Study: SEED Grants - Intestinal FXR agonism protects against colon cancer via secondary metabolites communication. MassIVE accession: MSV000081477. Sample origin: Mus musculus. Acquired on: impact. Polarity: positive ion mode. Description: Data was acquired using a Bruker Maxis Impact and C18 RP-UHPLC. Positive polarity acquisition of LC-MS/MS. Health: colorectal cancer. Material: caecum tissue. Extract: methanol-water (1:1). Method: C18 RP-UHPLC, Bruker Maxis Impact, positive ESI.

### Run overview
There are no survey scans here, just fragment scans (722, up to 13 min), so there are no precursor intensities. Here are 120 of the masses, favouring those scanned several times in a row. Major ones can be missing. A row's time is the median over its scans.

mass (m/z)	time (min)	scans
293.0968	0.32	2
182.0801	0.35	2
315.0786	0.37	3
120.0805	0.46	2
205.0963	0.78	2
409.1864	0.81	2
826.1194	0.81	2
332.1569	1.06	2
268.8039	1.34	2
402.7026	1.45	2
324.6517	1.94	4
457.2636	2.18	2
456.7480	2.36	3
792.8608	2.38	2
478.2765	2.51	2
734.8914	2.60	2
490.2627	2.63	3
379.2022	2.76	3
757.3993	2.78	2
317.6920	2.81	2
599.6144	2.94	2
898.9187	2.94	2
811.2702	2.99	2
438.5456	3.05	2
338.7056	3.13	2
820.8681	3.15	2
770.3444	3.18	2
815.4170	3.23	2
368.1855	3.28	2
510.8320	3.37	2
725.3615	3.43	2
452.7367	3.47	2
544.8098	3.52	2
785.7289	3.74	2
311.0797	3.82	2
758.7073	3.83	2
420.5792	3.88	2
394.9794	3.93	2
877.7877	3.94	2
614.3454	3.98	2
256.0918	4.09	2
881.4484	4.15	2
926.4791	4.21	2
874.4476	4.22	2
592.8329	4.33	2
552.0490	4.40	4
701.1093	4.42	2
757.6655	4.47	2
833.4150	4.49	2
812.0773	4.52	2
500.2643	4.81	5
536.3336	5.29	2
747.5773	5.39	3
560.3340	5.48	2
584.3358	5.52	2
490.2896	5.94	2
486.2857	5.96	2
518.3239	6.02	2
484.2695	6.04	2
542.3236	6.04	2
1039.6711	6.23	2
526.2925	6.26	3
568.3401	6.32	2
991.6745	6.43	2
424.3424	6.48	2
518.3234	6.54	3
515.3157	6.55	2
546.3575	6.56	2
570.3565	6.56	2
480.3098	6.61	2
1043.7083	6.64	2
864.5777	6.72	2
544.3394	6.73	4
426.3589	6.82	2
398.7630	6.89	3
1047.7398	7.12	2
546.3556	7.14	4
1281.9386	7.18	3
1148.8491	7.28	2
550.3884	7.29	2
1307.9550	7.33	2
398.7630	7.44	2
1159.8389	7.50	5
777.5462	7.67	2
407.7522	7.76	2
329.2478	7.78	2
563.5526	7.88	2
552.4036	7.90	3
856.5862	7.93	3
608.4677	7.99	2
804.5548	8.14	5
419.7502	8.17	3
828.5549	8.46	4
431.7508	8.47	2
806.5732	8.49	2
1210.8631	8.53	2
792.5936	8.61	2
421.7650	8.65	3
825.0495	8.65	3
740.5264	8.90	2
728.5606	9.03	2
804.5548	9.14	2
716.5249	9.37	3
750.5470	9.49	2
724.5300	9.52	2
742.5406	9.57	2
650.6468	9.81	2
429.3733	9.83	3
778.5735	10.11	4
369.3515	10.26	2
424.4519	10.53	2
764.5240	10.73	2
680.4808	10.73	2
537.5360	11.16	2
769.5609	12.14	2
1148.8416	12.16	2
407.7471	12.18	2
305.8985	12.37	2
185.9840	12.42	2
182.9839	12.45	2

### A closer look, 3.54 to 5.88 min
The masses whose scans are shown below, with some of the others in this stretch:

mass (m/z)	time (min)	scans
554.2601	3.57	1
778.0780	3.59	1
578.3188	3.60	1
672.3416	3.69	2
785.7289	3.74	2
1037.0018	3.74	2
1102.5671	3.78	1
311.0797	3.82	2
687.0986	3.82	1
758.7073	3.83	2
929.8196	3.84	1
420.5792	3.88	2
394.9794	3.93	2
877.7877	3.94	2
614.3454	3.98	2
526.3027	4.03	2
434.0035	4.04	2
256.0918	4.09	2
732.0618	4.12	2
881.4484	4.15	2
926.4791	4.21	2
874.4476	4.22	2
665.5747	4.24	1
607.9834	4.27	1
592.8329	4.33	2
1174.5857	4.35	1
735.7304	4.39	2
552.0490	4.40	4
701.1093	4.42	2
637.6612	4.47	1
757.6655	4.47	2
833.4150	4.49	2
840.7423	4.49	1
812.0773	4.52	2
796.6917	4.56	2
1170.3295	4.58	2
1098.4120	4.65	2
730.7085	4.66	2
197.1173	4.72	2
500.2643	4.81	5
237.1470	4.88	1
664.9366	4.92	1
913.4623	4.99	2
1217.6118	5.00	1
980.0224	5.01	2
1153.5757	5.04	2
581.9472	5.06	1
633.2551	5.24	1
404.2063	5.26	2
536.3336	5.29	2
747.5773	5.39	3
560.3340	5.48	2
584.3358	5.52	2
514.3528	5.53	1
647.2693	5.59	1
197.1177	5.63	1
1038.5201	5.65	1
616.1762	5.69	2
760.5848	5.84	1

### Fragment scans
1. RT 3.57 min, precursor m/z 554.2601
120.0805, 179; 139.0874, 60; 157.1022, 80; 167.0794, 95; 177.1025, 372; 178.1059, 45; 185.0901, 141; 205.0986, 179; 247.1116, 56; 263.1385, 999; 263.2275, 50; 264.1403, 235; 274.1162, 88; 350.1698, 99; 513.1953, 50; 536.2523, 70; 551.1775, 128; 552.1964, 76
Best ion formula, uncertain: C28H36N5O7+. (p = 0.54).
Fragment ions:
  536.2523 = C28H34N5O6+ loss of H2O
  263.1385 = C14H19N2O3+
  247.1116 = C18H15O+
  205.0986 = C11H13N2O2+
  177.1025 = C10H13N2O+
  157.1022 = C12H13+
  139.0874 = C7H11N2O+
  120.0805 = C8H10N+
Chance of each structure for C28H35N5O7 [M+H]+:
  NCC(=O)NC(Cc1ccccc1)C(=O)NC(CO)C(=O)N1CCCC1C(=O)NC(Cc1ccccc1)C(=O)O (0.08)
  NC(=O)CCC(N)C(=O)NC(Cc1ccc(O)cc1)C(=O)N1CCCC1C(=O)NC(Cc1ccccc1)C(=O)O (in silico) (0.04)
  other (0.88)

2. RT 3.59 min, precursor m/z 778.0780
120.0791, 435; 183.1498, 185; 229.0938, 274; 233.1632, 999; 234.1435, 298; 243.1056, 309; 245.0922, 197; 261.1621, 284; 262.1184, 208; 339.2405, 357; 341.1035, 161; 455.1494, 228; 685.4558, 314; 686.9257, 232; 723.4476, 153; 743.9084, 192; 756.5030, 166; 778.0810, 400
Unassigned.

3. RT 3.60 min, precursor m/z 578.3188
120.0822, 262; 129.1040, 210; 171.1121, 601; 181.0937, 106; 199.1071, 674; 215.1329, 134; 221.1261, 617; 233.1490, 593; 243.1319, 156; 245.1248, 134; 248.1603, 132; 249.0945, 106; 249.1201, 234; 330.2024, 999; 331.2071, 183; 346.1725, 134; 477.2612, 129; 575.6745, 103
Best ion formula, uncertain: C28H44N5O8+. (p = 0.52).
Fragment ions:
  477.2612 = C25H37N2O7+ loss of C3H7N3O
  330.2024 = C15H28N3O5+
  249.1201 = C8H17N4O5+
  249.0945 = C10H17O7+
  248.1603 = C10H22N3O4+
  245.1248 = C9H17N4O4+
  233.1490 = C10H21N2O4+
  199.1071 = C9H15N2O3+
  181.0937 = C4H13N4O4+
  171.1121 = C8H15N2O2+
  129.1040 = C6H13N2O+
  120.0822 = C8H10N+

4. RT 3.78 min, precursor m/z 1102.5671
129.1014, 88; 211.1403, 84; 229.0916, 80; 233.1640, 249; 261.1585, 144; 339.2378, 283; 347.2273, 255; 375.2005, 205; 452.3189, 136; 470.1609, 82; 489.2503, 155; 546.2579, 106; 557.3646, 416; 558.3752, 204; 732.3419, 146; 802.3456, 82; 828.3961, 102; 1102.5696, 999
Unassigned.

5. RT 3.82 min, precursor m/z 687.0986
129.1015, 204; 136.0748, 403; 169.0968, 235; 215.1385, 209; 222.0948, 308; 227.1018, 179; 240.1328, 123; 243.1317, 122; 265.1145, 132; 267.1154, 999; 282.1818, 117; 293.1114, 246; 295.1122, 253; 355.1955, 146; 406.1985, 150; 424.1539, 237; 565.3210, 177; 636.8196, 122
Not annotated.

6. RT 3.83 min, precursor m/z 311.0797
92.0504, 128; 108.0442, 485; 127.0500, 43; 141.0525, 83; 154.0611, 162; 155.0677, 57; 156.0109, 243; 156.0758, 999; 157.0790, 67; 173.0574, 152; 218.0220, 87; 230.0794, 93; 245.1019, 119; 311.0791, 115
[M+H]+ of C12H14N4O4S, probably Sulfadimethoxine, COc1cc(NS(=O)(=O)c2ccc(N)cc2)nc(OC)n1. (p = 0.78). Likely class: Benzene and substituted derivatives.
Fragment ions:
  311.0791 = precursor
  245.1019 = C12H13N4O2+ loss of H2O2S
  173.0574 = C6H9N2O4+ loss of C6H6N2S
  156.0758 = C6H10N3O2+ loss of C6H5NO2S
  156.0109 = C6H6NO2S+ loss of C6H9N3O2
  154.0611 = C6H8N3O2+ loss of C6H7NO2S
  127.0500 = C5H7N2O2+ loss of C7H8N2O2S
  108.0442 = C6H6NO+
  92.0504 = C6H6N+
Chance of each structure for C12H14N4O4S [M+H]+:
  Sulfadimethoxine, COc1cc(NS(=O)(=O)c2ccc(N)cc2)nc(OC)n1 (0.78)
  sulphamoprine, COc1cc(OC)nc(NS(=O)(=O)c2ccc(N)cc2)n1 (0.09)
  Sulfadoxine, COc1ncnc(NS(=O)(=O)c2ccc(N)cc2)c1OC (0.05)
  other (0.08)

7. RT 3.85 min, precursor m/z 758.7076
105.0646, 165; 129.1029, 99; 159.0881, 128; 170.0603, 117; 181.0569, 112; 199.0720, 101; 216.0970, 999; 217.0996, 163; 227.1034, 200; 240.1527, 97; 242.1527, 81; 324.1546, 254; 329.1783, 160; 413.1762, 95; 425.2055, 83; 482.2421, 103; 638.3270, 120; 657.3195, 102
Fragments with one fitting formula: 105.0646 C3H9N2O2+.

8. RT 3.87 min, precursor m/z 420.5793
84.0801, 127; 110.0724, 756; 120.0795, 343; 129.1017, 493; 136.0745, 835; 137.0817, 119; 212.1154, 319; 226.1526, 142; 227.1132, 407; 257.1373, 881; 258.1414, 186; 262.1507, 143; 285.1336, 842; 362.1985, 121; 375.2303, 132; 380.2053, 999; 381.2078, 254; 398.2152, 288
Fragments with one fitting formula: 84.0801 C5H10N+.

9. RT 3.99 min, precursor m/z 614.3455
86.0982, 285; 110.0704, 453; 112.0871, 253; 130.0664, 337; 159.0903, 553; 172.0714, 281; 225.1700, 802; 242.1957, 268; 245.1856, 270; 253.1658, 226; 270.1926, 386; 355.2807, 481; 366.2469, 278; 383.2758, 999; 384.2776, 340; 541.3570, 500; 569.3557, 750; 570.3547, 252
Precursor loses CO2 to 570.3547. Fragments with one fitting formula: 86.0982 C5H12N+. Commonly read as 86.0982 (leucine or isoleucine immonium), though other structures fit.

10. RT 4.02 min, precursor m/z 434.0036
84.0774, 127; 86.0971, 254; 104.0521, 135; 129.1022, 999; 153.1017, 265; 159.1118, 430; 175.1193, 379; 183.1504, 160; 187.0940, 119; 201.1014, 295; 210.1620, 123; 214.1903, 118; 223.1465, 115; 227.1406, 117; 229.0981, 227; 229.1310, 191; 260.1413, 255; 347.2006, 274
Fragments with one fitting formula: 86.0971 C5H12N+. Commonly read as 86.0971 (leucine or isoleucine immonium), though other structures fit.

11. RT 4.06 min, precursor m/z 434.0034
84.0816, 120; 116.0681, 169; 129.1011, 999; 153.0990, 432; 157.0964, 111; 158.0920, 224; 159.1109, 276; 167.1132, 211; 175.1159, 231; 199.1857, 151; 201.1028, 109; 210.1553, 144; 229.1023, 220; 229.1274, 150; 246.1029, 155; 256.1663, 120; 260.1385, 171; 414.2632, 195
Fragments with one fitting formula: 84.0816 C5H10N+.

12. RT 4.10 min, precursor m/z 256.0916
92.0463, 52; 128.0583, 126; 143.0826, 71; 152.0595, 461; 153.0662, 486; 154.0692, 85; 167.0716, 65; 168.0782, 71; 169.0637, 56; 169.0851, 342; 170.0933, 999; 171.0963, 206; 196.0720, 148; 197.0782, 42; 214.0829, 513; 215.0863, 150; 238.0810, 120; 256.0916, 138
Formula candidates: C10H14N3O5+ 0.36. Precursor loses H2O to 238.0810, C2H2O to 214.0829, C2H4O2 to 196.0720.

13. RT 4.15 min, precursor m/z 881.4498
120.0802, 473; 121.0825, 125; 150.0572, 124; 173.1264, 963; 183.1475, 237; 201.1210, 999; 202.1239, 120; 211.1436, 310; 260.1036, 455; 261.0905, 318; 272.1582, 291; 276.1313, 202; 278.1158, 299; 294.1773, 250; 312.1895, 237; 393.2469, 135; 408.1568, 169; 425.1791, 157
Not annotated.

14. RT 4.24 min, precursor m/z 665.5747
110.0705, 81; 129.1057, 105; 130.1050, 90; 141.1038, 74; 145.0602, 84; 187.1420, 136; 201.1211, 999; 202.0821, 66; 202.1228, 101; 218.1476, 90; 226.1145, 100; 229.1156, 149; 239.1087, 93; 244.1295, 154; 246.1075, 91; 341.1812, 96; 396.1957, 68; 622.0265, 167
Fragments with one fitting formula: 141.1038 C7H13N2O+.

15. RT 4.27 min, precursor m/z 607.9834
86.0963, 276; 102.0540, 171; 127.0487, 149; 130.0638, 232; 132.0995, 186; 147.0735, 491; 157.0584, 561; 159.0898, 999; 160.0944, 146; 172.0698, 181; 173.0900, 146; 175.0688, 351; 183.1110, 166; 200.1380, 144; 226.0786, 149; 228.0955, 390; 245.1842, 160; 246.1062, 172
Fragments with one fitting formula: 172.0698 C6H10N3O3+, 102.0540 C4H8NO2+, 86.0963 C5H12N+. Commonly read as 86.0963 (leucine or isoleucine immonium), though other structures fit.

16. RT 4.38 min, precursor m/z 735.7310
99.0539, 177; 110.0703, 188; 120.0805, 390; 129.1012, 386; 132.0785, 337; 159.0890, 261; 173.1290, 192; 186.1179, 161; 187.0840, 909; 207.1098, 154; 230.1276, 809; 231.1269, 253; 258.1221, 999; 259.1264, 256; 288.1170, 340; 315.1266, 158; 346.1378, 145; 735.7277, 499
No confident match or formula.

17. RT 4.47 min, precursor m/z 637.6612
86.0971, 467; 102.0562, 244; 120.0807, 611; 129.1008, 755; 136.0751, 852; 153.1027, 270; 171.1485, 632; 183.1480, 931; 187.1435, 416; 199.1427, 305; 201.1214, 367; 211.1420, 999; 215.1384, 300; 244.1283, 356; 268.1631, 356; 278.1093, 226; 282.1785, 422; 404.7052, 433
Formula candidates: C41H85N2O2+ 0.18. Fragments with one fitting formula: 102.0562 C4H8NO2+, 86.0971 C5H12N+. Commonly read as 86.0971 (leucine or isoleucine immonium), though other structures fit.

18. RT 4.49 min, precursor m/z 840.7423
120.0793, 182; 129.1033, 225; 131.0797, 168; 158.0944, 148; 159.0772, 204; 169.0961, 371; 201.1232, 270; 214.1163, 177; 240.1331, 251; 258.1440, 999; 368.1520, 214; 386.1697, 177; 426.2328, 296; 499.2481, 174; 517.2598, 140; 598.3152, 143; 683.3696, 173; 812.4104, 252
Fragments with one fitting formula: 131.0797 C5H11N2O2+.

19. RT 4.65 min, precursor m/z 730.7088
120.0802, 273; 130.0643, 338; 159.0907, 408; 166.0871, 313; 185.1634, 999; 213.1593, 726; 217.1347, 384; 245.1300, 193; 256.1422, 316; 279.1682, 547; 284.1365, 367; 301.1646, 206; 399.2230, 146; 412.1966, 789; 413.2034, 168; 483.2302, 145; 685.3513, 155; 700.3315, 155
No confident match or formula.

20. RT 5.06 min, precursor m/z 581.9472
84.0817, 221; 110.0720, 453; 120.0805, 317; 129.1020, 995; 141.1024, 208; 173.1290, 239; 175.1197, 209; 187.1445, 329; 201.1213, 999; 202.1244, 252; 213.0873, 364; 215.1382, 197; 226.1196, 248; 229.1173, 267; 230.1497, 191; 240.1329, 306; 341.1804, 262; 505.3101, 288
Fragments with one fitting formula: 84.0817 C5H10N+. Commonly read as 84.0817 (lysine or pipecolate immonium), though other structures fit.

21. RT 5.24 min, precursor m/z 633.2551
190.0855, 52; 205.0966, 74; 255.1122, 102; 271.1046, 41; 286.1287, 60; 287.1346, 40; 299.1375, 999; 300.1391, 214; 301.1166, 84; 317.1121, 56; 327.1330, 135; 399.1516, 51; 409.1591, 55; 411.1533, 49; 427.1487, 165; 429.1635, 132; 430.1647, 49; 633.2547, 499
Best ion formula, uncertain: C33H37N4O9+. (p = 0.66).
Fragment ions:
  633.2547 = precursor
  286.1287 = C13H20NO6+
  255.1122 = C15H15N2O2+
  205.0966 = C11H13N2O2+
  190.0855 = C11H12NO2+

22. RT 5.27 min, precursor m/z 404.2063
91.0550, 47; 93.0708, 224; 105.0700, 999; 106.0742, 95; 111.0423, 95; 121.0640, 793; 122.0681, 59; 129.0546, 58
Likely formula C22H26O6 ([M+NH4]+, ion C22H30NO6+). (p = 0.95).
Fragment ions:
  129.0546 = C6H9O3+
  121.0640 = C8H9O+
  111.0423 = C6H7O2+
  105.0700 = C8H9+
  93.0708 = C7H9+
  91.0550 = C7H7+
Chance of each structure for C22H26O6 [M+NH4]+:
  Cc1ccc(C2OC3COC(c4ccc(C)cc4)OC3C(C(O)CO)O2)cc1 (0.47)
  Cc1ccc(C2OCC(C(O)C(O)C3COC(c4ccc(C)cc4)O3)O2)cc1 (0.09)
  Cc1ccccc1C1OC2COC(c3ccccc3C)OC2C(C(O)CO)O1 (0.04)
  Cc1ccc(C2OCC(C3OC(c4ccc(C)cc4)OC3C(O)CO)O2)cc1 (0.03)
  other (0.37)

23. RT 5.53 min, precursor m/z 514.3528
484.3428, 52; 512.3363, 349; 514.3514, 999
Best ion formula, uncertain: C31H48NO5+. Another ion of the same compound would help confirm this.

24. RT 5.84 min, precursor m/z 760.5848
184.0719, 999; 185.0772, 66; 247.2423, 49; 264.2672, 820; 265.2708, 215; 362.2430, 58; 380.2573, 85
[M+H]+ of PC 34:1, C42H82NO8P (rule-based lipid annotation).
Fragment ions:
  362.2430 = C18H37NO4P+
  264.2672 = C18H34N+
  247.2423 = C18H31+
  184.0719 = C5H15NO4P+

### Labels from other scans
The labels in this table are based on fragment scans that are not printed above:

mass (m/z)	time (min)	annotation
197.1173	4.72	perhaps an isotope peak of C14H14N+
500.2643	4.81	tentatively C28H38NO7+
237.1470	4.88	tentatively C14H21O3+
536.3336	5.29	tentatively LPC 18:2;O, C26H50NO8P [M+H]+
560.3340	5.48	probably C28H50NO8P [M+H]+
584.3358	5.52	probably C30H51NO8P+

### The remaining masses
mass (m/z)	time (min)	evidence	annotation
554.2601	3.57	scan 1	tentatively C28H36N5O7+
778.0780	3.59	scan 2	no label
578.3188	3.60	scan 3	tentatively C28H44N5O8+
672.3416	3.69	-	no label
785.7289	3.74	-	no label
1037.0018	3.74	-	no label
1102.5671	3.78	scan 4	no label
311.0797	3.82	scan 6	likely Sulfadimethoxine, C12H14N4O4S [M+H]+, often an added standard
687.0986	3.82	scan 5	no label
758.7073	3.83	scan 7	no label
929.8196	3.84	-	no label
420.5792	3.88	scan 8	no label
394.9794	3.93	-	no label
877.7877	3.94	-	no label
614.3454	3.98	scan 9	no label
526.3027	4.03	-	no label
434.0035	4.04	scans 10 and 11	no label
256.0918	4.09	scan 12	no label
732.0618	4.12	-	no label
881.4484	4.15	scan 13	no label
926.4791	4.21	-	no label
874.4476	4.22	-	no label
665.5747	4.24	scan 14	no label
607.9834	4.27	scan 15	no label
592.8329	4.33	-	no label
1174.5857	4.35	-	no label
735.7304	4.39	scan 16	no label
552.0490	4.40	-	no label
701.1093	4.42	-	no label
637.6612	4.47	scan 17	no label
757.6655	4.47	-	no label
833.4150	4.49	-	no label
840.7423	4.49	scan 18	no label
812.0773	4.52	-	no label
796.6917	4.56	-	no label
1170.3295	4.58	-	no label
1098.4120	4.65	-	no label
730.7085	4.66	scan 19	no label
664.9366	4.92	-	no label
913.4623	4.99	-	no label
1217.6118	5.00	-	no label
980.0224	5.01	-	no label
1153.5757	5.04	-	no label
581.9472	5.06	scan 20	no label
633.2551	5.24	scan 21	tentatively C33H37N4O9+
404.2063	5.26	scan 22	probably C22H26O6 [M+NH4]+
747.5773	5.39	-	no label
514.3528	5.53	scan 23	tentatively C31H48NO5+
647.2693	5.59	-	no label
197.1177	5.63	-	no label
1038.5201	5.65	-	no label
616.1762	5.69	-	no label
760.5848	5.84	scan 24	PC 34:1, C42H82NO8P [M+H]+